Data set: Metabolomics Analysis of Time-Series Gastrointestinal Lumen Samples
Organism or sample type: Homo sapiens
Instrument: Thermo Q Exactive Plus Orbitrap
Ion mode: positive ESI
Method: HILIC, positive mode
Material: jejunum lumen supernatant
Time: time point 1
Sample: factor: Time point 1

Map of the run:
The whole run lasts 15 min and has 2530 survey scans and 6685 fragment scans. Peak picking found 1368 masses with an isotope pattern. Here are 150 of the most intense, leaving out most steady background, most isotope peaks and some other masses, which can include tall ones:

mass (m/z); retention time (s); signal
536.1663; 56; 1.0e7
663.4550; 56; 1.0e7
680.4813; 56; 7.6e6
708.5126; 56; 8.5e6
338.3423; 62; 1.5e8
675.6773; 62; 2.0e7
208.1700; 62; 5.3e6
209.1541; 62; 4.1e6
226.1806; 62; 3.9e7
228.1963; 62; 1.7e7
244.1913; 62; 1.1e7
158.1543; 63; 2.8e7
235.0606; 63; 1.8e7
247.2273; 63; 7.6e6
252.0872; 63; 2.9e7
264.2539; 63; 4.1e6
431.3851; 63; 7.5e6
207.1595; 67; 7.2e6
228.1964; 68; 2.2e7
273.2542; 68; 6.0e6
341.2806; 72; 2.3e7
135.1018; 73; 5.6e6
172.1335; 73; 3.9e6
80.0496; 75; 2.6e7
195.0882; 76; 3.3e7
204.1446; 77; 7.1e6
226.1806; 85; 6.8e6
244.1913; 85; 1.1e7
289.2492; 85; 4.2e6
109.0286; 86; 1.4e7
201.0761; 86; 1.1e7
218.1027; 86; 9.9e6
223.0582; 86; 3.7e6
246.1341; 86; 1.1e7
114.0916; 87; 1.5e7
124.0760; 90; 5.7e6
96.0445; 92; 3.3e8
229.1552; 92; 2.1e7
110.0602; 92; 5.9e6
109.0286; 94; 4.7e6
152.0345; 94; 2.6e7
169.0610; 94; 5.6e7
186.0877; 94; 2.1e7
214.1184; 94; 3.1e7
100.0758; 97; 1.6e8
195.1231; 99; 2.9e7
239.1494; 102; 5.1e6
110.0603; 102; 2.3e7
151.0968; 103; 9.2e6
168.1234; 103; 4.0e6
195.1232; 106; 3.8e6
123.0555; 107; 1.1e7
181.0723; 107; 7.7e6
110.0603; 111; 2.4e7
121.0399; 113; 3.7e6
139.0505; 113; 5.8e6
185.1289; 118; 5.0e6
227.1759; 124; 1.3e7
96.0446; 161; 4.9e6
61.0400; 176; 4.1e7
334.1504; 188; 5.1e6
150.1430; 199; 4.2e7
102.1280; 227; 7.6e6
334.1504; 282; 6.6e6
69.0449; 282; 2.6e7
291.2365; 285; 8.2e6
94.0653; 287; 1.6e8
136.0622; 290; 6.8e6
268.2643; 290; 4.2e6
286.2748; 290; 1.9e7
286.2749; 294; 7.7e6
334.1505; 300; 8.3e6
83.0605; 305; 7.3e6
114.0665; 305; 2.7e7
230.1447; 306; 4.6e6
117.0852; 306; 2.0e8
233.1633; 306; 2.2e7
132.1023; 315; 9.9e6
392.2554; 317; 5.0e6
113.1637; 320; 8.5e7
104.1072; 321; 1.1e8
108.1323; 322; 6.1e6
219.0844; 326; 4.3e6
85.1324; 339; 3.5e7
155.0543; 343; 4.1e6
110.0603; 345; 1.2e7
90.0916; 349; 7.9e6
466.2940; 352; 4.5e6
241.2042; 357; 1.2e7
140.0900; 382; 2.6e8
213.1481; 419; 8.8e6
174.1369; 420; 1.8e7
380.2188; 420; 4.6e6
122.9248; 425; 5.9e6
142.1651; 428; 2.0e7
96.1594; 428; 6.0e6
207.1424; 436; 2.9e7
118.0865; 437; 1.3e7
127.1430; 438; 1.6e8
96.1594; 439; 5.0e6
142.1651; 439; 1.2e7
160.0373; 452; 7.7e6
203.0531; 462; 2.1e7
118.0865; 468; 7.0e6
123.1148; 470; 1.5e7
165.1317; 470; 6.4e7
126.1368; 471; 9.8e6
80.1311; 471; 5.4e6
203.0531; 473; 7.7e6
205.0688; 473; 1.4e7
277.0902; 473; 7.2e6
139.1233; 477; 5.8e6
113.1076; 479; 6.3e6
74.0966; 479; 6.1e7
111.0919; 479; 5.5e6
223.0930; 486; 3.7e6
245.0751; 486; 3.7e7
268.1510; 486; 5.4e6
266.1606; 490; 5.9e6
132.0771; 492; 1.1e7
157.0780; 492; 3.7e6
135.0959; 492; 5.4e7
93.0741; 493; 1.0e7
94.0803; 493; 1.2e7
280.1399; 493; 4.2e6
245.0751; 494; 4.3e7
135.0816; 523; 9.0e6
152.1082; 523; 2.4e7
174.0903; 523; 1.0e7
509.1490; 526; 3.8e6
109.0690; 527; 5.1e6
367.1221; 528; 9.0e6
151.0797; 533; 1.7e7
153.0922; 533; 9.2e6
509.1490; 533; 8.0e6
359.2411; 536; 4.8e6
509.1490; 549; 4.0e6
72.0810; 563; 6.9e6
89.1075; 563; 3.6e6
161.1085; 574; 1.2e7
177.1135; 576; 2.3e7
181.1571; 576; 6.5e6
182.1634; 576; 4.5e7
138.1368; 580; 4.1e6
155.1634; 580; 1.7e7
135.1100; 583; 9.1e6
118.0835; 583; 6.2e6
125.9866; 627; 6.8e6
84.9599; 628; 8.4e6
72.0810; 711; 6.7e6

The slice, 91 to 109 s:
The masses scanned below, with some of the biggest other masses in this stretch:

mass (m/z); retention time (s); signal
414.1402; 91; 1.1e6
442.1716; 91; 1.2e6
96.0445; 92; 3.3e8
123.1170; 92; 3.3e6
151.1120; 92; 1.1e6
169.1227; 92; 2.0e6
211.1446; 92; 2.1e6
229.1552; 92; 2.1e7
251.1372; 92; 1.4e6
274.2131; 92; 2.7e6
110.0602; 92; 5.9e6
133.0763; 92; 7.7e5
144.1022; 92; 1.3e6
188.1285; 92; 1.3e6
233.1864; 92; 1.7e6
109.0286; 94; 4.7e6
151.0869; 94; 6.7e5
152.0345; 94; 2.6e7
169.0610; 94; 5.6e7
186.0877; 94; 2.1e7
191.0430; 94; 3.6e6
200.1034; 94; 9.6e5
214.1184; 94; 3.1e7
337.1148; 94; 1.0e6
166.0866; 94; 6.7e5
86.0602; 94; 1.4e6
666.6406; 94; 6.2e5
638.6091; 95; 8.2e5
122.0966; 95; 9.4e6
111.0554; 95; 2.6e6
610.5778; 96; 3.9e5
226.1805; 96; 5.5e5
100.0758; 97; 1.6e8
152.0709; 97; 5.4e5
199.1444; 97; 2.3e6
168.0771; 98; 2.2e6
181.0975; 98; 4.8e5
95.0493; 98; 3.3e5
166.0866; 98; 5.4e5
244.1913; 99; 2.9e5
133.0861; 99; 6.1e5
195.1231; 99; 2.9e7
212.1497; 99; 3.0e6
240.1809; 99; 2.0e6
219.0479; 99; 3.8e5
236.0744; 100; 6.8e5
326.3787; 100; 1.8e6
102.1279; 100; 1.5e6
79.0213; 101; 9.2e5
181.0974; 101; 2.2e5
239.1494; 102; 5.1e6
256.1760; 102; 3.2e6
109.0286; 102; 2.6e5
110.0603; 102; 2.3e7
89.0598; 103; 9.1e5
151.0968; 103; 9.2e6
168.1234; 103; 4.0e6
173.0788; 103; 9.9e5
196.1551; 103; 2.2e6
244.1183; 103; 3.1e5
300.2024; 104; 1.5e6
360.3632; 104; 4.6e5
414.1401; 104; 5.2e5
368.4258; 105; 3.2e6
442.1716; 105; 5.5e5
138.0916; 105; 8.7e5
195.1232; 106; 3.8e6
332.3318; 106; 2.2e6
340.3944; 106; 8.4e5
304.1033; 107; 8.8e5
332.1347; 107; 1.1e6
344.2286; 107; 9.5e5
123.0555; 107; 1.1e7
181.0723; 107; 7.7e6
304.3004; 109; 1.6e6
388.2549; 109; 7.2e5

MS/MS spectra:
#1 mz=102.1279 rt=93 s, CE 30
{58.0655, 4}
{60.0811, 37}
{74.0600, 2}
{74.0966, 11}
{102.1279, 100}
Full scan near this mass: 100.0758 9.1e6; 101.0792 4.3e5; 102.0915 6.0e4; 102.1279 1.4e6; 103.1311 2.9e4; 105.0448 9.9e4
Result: The ion is C6H16N+. Class: Organonitrogen compounds.
Peak assignments: 102.1279 = C6H16N+ precursor; 74.0966 = C4H12N+; 60.0811 = C3H10N+; 58.0655 = C3H8N+

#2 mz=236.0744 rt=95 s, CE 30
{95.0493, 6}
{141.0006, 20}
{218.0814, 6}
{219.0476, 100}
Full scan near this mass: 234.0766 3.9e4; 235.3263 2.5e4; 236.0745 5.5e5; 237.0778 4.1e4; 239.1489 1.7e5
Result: C12H10O2S, seen as [M+NH4]+; assigned to Diphenylsulfone, O=S(=O)(c1ccccc1)c1ccccc1.
Peak assignments: 219.0476 = C12H11O2S+; 141.0006 = C6H5O2S+; 95.0493 = C6H7O+
Possible structures for C12H10O2S [M+NH4]+ (probability): Diphenylsulfone, O=S(=O)(c1ccccc1)c1ccccc1: 0.95; something else: 0.05

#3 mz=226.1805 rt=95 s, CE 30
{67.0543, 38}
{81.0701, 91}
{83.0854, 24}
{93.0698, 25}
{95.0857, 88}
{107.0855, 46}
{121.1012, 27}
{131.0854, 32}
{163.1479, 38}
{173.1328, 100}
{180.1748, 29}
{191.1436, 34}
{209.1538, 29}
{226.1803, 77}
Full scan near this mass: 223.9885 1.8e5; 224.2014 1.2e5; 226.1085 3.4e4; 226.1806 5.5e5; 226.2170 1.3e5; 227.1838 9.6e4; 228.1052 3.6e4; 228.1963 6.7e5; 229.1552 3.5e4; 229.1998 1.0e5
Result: The ion is C13H24NO2+.
Peak assignments: 226.1803 = C13H24NO2+ precursor; 209.1538 = C13H21O2+; 191.1436 = C13H19O+; 180.1748 = C12H22N+; 173.1328 = C13H17+; 163.1479 = C12H19+; 131.0854 = C10H11+; 121.1012 = C9H13+; 107.0855 = C8H11+; 95.0857 = C7H11+; 93.0698 = C7H9+; 83.0854 = C6H11+; 81.0701 = C6H9+; 67.0543 = C5H7+

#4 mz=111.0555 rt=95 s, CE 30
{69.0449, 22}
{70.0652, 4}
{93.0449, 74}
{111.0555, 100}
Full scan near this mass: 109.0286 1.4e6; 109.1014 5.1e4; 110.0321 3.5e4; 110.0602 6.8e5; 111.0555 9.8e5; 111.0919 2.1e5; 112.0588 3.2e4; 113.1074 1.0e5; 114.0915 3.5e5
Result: Ion C5H7N2O+, likely [M+H]+ of C5H6N2O; structure open.
Peak assignments: 111.0555 = C5H7N2O+ precursor; 93.0449 = C5H5N2+; 69.0449 = C3H5N2+
Possible structures for C5H6N2O [M+H]+ (probability): 1-(1H-imidazol-5-yl)ethanone, CC(=O)c1cnc[nH]1: 0.16; something else: 0.84

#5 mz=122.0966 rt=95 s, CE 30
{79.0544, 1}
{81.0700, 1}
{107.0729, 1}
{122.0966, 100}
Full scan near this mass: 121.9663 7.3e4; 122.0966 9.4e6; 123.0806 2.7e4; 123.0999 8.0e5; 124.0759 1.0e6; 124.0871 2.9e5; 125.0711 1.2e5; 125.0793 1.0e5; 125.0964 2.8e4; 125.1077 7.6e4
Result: The ion is C8H12N+.
Peak assignments: 122.0966 = C8H12N+ precursor; 107.0729 = C7H9N+•; 81.0700 = C6H9+; 79.0544 = C6H7+

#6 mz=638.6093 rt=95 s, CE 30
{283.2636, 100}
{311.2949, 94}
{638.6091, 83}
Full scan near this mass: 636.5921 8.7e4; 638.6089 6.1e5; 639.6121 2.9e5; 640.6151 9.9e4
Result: The ion is C40H80NO4+.
Peak assignments: 638.6091 = C40H80NO4+ precursor; 311.2949 = C20H39O2+; 283.2636 = C18H35O2+

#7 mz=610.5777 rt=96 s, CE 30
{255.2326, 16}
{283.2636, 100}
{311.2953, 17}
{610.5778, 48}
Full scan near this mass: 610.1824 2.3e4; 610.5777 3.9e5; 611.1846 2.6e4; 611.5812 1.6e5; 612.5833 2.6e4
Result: The ion is C38H76NO4+.
Peak assignments: 610.5778 = C38H76NO4+ precursor; 311.2953 = C20H39O2+; 283.2636 = C18H35O2+; 255.2326 = C16H31O2+

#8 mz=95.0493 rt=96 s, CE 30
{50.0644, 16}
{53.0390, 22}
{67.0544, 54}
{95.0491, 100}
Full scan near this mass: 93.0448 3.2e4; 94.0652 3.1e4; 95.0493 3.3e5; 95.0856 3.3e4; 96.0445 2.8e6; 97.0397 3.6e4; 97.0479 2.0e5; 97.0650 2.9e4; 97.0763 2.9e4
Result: The ion is C6H7O+.
Peak assignments: 95.0491 = C6H7O+ precursor; 67.0544 = C5H7+; 53.0390 = C4H5+

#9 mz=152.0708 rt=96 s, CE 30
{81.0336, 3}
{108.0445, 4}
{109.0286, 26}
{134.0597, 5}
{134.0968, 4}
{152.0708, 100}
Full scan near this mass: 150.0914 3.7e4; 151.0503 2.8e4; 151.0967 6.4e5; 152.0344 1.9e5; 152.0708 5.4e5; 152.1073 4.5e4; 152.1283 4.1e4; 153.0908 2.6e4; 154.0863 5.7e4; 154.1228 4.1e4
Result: The ion is C8H10NO2+.
Peak assignments: 152.0708 = C8H10NO2+ precursor; 134.0597 = C8H8NO+; 109.0286 = C6H5O2+; 108.0445 = C6H6NO+; 81.0336 = C5H5O+

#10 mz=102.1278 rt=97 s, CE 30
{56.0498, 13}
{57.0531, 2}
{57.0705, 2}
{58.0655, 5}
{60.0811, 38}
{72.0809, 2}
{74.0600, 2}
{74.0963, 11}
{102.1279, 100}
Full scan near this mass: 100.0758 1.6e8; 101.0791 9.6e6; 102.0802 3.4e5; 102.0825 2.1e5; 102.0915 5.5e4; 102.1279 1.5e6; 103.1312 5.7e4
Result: The ion is C6H16N+.
Peak assignments: 102.1279 = C6H16N+ precursor; 74.0963 = C4H12N+; 72.0809 = C4H10N+; 60.0811 = C3H10N+; 58.0655 = C3H8N+; 57.0705 = C4H9+

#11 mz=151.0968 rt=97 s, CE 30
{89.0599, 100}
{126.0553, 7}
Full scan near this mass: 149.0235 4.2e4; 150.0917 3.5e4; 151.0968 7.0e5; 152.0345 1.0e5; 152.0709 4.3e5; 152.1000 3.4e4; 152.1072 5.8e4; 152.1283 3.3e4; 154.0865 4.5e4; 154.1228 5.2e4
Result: Ion C6H15O4+, likely [M+H]+ of C6H14O4; structure open.
Peak assignments: 89.0599 = C4H9O2+
Possible structures for C6H14O4 [M+H]+ (probability): Triethylene glycol, OCCOCCOCCO: 0.49; something else: 0.51

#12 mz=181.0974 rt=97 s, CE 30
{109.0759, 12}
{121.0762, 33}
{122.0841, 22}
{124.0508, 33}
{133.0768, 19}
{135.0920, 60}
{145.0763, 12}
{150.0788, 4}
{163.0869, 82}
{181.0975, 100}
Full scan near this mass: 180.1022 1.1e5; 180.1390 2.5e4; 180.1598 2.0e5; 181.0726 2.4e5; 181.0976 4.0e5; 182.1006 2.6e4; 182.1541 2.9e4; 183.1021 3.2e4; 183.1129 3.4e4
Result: The ion is C9H13N2O2+.
Peak assignments: 181.0975 = C9H13N2O2+ precursor; 163.0869 = C9H11N2O+; 145.0763 = C9H9N2+; 135.0920 = C8H11N2+; 133.0768 = C8H9N2+; 122.0841 = C7H10N2+•; 121.0762 = C7H9N2+; 109.0759 = C6H9N2+

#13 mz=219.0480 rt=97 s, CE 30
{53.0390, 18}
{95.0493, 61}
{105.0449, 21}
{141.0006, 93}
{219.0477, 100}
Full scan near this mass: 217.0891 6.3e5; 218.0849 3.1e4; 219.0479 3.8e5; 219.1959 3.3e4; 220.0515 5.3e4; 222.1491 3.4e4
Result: Ion C12H11O2S+, likely [M+H]+ of C12H10O2S; structure open. Class: Benzene and substituted derivatives.
Peak assignments: 219.0477 = C12H11O2S+ precursor; 141.0006 = C6H5O2S+; 95.0493 = C6H7O+; 53.0390 = C4H5+
Possible structures for C12H10O2S [M+H]+ (probability): Diphenylsulfone, O=S(=O)(c1ccccc1)c1ccccc1: 0.45; something else: 0.55

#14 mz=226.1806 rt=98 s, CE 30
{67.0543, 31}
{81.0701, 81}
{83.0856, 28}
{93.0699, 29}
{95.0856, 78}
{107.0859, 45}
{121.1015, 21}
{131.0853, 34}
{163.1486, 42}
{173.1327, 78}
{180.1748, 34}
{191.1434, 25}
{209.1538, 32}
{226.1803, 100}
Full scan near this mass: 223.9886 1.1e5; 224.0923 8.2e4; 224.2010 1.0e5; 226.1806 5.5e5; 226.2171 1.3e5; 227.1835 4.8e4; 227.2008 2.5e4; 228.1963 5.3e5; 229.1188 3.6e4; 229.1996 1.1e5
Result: The ion is C13H24NO2+.
Peak assignments: 226.1803 = C13H24NO2+ precursor; 209.1538 = C13H21O2+; 191.1434 = C13H19O+; 180.1748 = C12H22N+; 173.1327 = C13H17+; 163.1486 = C12H19+; 131.0853 = C10H11+; 121.1015 = C9H13+; 107.0859 = C8H11+; 95.0856 = C7H11+; 93.0699 = C7H9+; 83.0856 = C6H11+; 81.0701 = C6H9+; 67.0543 = C5H7+

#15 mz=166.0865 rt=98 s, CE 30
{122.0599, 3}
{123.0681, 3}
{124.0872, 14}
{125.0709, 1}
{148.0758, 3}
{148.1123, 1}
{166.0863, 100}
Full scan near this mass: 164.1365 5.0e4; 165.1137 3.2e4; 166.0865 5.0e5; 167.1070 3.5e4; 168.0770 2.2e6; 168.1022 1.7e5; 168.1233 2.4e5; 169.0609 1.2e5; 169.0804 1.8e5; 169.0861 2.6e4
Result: Ion C9H12NO2+, likely [M+H]+ of C9H11NO2; structure open.

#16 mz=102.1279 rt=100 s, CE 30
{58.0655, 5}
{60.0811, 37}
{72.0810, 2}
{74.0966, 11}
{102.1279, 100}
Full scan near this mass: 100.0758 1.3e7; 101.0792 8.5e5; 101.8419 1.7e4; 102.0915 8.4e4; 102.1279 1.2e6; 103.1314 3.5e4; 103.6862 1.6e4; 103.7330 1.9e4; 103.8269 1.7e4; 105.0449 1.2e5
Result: The ion is C6H16N+.
Peak assignments: 102.1279 = C6H16N+ precursor; 74.0966 = C4H12N+; 72.0810 = C4H10N+; 60.0811 = C3H10N+; 58.0655 = C3H8N+

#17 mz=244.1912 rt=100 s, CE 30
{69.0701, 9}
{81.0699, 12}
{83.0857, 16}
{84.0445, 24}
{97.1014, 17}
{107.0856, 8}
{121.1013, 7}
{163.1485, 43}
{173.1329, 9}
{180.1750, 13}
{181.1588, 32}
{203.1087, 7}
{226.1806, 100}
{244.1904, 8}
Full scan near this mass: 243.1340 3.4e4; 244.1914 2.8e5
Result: Ion C13H26NO3+, likely [M+H]+ of C13H25NO3; structure open.
Peak assignments: 244.1904 = C13H26NO3+ precursor; 226.1806 = C13H24NO2+; 181.1588 = C12H21O+; 180.1750 = C12H22N+; 173.1329 = C13H17+; 163.1485 = C12H19+; 121.1013 = C9H13+; 107.0856 = C8H11+; 97.1014 = C7H13+; 84.0445 = C4H6NO+; 83.0857 = C6H11+; 81.0699 = C6H9+; 69.0701 = C5H9+
Possible structures for C13H25NO3 [M+H]+ (probability): 12-formamidododecanoic acid, O=CNCCCCCCCCCCCC(=O)O: 0.16; N-Undecanoylglycine, CCCCCCCCCCC(=O)NCC(=O)O: 0.09; 13-amino-13-oxotridecanoic acid, NC(=O)CCCCCCCCCCCC(=O)O (in silico): 0.03; something else: 0.72

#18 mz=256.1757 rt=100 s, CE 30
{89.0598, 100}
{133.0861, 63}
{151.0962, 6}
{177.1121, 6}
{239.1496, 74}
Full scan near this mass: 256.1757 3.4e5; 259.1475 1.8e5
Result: C10H22O6, seen as [M+NH4]+; assigned to pentaethylene glycol, OCCOCCOCCOCCOCCO.
Peak assignments: 239.1496 = C10H23O6+; 177.1121 = C8H17O4+; 151.0962 = C6H15O4+; 133.0861 = C6H13O3+; 89.0598 = C4H9O2+
Possible structures for C10H22O6 [M+NH4]+ (probability): pentaethylene glycol, OCCOCCOCCOCCOCCO: 0.91; something else: 0.09

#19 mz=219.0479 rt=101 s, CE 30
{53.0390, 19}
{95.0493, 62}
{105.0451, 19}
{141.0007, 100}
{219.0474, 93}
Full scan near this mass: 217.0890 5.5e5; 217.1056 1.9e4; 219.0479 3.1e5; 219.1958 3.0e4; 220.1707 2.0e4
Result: The ion is C12H11O2S+.
Peak assignments: 219.0474 = C12H11O2S+ precursor; 141.0007 = C6H5O2S+; 95.0493 = C6H7O+; 53.0390 = C4H5+

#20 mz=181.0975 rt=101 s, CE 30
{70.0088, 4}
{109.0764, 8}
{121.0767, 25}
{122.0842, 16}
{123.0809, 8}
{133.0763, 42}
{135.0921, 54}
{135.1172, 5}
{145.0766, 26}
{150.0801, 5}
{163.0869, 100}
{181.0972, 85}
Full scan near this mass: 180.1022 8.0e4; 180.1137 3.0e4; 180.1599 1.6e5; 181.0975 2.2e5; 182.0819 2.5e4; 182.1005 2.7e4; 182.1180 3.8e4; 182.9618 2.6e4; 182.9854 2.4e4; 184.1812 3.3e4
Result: The ion is C9H13N2O2+.
Peak assignments: 181.0972 = C9H13N2O2+ precursor; 163.0869 = C9H11N2O+; 145.0766 = C9H9N2+; 135.0921 = C8H11N2+; 133.0763 = C8H9N2+; 122.0842 = C7H10N2+•; 121.0767 = C7H9N2+; 109.0764 = C6H9N2+

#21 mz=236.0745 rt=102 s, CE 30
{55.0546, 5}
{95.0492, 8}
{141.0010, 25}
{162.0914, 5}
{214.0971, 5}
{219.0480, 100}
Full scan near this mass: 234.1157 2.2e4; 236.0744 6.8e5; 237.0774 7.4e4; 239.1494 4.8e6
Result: C12H10O2S, seen as [M+NH4]+; assigned to Diphenylsulfone, O=S(=O)(c1ccccc1)c1ccccc1.
Peak assignments: 219.0480 = C12H11O2S+; 162.0914 = C10H12NO+; 141.0010 = C6H5O2S+; 95.0492 = C6H7O+; 55.0546 = C4H7+
Possible structures for C12H10O2S [M+NH4]+ (probability): Diphenylsulfone, O=S(=O)(c1ccccc1)c1ccccc1: 0.95; something else: 0.05

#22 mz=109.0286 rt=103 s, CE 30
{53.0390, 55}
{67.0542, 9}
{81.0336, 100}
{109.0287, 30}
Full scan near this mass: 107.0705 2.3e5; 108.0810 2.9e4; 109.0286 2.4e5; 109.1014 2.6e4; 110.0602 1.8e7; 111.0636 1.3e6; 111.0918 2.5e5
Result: The ion is C6H5O2+.
Peak assignments: 109.0287 = C6H5O2+ precursor; 81.0336 = C5H5O+; 53.0390 = C4H5+
Possible structures (probability): 5-Hydroxymethyl-2-furancarboxaldehyde, O=Cc1ccc(CO)o1 as [M+H-H2O]+: 0.11; Pyrogallol, Oc1cccc(O)c1O as [M+H-H2O]+: 0.05; 1,4-benzoquinone, O=C1C=CC(=O)C=C1 as [M+H]+: 0.05; Hydroxyquinol, Oc1ccc(O)c(O)c1 as [M+H-H2O]+: 0.03; something else: 0.76

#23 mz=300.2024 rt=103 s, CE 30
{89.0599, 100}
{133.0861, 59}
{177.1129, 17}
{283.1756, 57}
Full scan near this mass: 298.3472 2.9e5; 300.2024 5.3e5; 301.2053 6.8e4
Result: C12H26O7, seen as [M+NH4]+; assigned to Hexaethylene glycol, OCCOCCOCCOCCOCCOCCO.
Peak assignments: 283.1756 = C12H27O7+; 133.0861 = C6H13O3+; 89.0599 = C4H9O2+
Possible structures for C12H26O7 [M+NH4]+ (probability): Hexaethylene glycol, OCCOCCOCCOCCOCCOCCO: 0.95; something else: 0.05

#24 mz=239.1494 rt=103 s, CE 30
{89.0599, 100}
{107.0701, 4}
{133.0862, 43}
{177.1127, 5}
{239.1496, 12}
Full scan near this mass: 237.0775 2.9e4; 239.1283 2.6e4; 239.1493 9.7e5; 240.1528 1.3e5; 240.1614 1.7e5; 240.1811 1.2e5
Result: Appears at about the same time as scan 18, and the two masses fit one molecule, C10H22O6, as [M+NH4]+ there and [M+H]+ here. So this ion is probably C10H23O6+.
Peak assignments: 239.1496 = C10H23O6+ precursor; 177.1127 = C8H17O4+; 133.0862 = C6H13O3+; 107.0701 = C4H11O3+; 89.0599 = C4H9O2+

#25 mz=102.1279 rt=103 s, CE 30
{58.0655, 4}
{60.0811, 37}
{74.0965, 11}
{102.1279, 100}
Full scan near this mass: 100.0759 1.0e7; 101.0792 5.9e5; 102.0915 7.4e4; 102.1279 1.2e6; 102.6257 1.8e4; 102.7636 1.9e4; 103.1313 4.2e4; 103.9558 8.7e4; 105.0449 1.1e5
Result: The ion is C6H16N+.
Peak assignments: 102.1279 = C6H16N+ precursor; 74.0965 = C4H12N+; 60.0811 = C3H10N+; 58.0655 = C3H8N+

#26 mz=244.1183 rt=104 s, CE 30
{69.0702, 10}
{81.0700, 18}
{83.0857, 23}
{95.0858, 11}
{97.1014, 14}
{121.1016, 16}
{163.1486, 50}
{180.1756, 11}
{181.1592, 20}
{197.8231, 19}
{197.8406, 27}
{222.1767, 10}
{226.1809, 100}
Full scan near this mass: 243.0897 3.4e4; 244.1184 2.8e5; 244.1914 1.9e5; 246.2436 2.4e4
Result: Ion formula probably C11H18NO5+. This ion alone may not settle the call.

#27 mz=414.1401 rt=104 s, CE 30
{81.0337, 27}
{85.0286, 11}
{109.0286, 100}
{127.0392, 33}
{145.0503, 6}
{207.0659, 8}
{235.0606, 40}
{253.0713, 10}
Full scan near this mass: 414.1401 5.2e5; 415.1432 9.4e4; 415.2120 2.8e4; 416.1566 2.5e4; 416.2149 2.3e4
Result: Ion C18H24NO10+, likely [M+NH4]+ of C18H20O10; structure open.
Peak assignments: 253.0713 = C12H13O6+; 235.0606 = C12H11O5+; 207.0659 = C11H11O4+; 145.0503 = C6H9O4+; 127.0392 = C6H7O3+; 109.0286 = C6H5O2+; 85.0286 = C4H5O2+; 81.0337 = C5H5O+

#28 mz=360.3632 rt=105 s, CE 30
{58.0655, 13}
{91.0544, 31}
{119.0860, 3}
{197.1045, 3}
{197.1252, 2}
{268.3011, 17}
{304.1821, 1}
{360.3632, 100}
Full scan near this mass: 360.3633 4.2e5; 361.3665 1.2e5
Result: The ion is C25H46N+. Class: Benzene and substituted derivatives.
Peak assignments: 360.3632 = C25H46N+ precursor; 268.3011 = C18H38N+; 119.0860 = C9H11+; 91.0544 = C7H7+; 58.0655 = C3H8N+

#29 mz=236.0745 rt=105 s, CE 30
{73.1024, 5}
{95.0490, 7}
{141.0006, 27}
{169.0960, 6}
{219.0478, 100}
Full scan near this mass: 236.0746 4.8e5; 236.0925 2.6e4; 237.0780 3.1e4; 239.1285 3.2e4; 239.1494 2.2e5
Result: C12H10O2S, seen as [M+NH4]+; assigned to Diphenylsulfone, O=S(=O)(c1ccccc1)c1ccccc1.
Peak assignments: 219.0478 = C12H11O2S+; 141.0006 = C6H5O2S+; 95.0490 = C6H7O+
Possible structures for C12H10O2S [M+NH4]+ (probability): Diphenylsulfone, O=S(=O)(c1ccccc1)c1ccccc1: 0.95; something else: 0.05

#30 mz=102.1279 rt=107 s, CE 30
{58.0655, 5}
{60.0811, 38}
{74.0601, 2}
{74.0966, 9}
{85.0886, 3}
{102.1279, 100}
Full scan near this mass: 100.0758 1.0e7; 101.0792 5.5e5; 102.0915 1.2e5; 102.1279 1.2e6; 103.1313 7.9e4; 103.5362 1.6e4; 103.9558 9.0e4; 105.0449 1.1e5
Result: The ion is C6H16N+.
Peak assignments: 102.1279 = C6H16N+ precursor; 74.0966 = C4H12N+; 60.0811 = C3H10N+; 58.0655 = C3H8N+

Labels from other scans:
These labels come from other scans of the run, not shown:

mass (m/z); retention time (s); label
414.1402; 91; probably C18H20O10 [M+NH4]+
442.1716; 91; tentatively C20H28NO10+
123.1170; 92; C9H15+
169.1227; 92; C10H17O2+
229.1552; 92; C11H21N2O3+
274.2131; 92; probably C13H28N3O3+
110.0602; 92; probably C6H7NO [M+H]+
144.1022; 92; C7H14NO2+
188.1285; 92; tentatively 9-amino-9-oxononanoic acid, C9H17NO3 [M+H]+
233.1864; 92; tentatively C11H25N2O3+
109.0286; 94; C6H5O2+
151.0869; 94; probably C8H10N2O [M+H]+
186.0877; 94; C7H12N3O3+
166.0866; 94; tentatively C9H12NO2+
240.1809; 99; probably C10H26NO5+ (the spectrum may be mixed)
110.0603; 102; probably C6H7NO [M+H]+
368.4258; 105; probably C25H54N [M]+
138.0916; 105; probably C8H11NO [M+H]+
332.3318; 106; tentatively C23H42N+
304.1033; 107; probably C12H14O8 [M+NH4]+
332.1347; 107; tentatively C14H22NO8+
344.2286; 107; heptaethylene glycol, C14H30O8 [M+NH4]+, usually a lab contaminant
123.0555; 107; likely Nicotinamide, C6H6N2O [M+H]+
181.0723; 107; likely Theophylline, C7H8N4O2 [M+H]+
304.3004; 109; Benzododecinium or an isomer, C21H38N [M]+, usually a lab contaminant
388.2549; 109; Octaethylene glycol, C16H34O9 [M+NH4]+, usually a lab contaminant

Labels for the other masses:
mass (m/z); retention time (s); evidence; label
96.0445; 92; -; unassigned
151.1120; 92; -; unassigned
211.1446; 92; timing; probably [M+H-H2O]+ of the molecule that gives 229.1552 (C11H20N2O3)
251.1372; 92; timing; probably [M+Na]+ of the molecule that gives 229.1552 (C11H20N2O3)
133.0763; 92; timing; probably [M+H-H2O]+ of the molecule that gives 151.0869 (C8H10N2O)
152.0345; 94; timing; probably [M+H-NH3]+ of the molecule that gives 186.0877 (C7H8N2O3)
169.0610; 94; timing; probably [M+H]+ of the molecule that gives 186.0877 (C7H8N2O3)
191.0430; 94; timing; probably [M+Na]+ of the molecule that gives 186.0877 (C7H8N2O3)
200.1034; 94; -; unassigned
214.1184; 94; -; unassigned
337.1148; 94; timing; probably [2M+H]+ of the molecule that gives 186.0877 (C7H8N2O3)
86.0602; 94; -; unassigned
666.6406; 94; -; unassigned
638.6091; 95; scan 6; C40H80NO4+
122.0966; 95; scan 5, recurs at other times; C8H12N+ (perhaps background, or a peak's tail)
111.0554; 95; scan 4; probably C5H6N2O [M+H]+
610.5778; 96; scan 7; C38H76NO4+
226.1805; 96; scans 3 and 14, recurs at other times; C13H24NO2+ (perhaps background, or a peak's tail)
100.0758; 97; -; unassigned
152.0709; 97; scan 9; C8H10NO2+
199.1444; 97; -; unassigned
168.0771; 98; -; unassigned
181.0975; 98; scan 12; C9H13N2O2+
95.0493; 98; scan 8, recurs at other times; C6H7O+ (perhaps background, or a peak's tail)
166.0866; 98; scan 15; probably C9H11NO2 [M+H]+
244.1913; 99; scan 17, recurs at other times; probably C13H25NO3 [M+H]+ (perhaps background, or a peak's tail)
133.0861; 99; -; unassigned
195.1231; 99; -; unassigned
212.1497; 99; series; probably a PEG-type polymer or detergent, one of a series 44.026 Da apart in neutral mass
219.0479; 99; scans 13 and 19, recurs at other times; probably C12H10O2S [M+H]+ (perhaps background, or a peak's tail)
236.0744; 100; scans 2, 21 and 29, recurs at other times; Diphenylsulfone, C12H10O2S [M+NH4]+, usually a lab contaminant (perhaps background, or a peak's tail)
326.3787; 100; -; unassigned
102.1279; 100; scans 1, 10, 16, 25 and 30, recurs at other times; C6H16N+ (perhaps background, or a peak's tail)
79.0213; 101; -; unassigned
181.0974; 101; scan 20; C9H13N2O2+
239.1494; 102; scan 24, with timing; probably [M+H]+ of the molecule that gives 256.1760 (pentaethylene glycol), usually a lab contaminant
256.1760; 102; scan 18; pentaethylene glycol, C10H22O6 [M+NH4]+, usually a lab contaminant
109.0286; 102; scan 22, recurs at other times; C6H5O2+ (perhaps background, or a peak's tail)
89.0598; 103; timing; probably an in-source fragment of the molecule that gives 256.1760 (pentaethylene glycol), usually a lab contaminant
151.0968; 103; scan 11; probably C6H14O4 [M+H]+
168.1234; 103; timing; probably [M+NH4]+ of the molecule that gives 151.0968 (C6H14O4)
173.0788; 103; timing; probably [M+Na]+ of the molecule that gives 151.0968 (C6H14O4)
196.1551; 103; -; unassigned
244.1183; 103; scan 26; tentatively C11H18NO5+
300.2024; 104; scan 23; Hexaethylene glycol, C12H26O7 [M+NH4]+, usually a lab contaminant
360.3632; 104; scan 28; C25H46N+
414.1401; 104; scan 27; probably C18H20O10 [M+NH4]+
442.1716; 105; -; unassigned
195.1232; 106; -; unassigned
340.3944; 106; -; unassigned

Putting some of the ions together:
- At 92 s, 3 masses probably come from one molecule, C11H20N2O3: 229.1552 [M+H]+, 251.1372 [M+Na]+ and 211.1446 [M+H-H2O]+.
- At 94 s, 2 masses probably come from one molecule, C8H10N2O: 151.0869 [M+H]+ and 133.0763 [M+H-H2O]+.
- At 94 s, 5 masses probably come from one molecule, C7H8N2O3: 186.0877 [M+NH4]+, 169.0610 [M+H]+, 191.0430 [M+Na]+, 337.1148 [2M+H]+ and 152.0345 [M+H-NH3]+.
- At 102 s, 3 masses probably come from one molecule, pentaethylene glycol (C10H22O6), usually a lab contaminant: 256.1760 [M+NH4]+, 239.1494 [M+H]+ and 89.0598 fragment.
- At 103 s, 3 masses probably come from one molecule, C6H14O4: 151.0968 [M+H]+, 173.0788 [M+Na]+ and 168.1234 [M+NH4]+.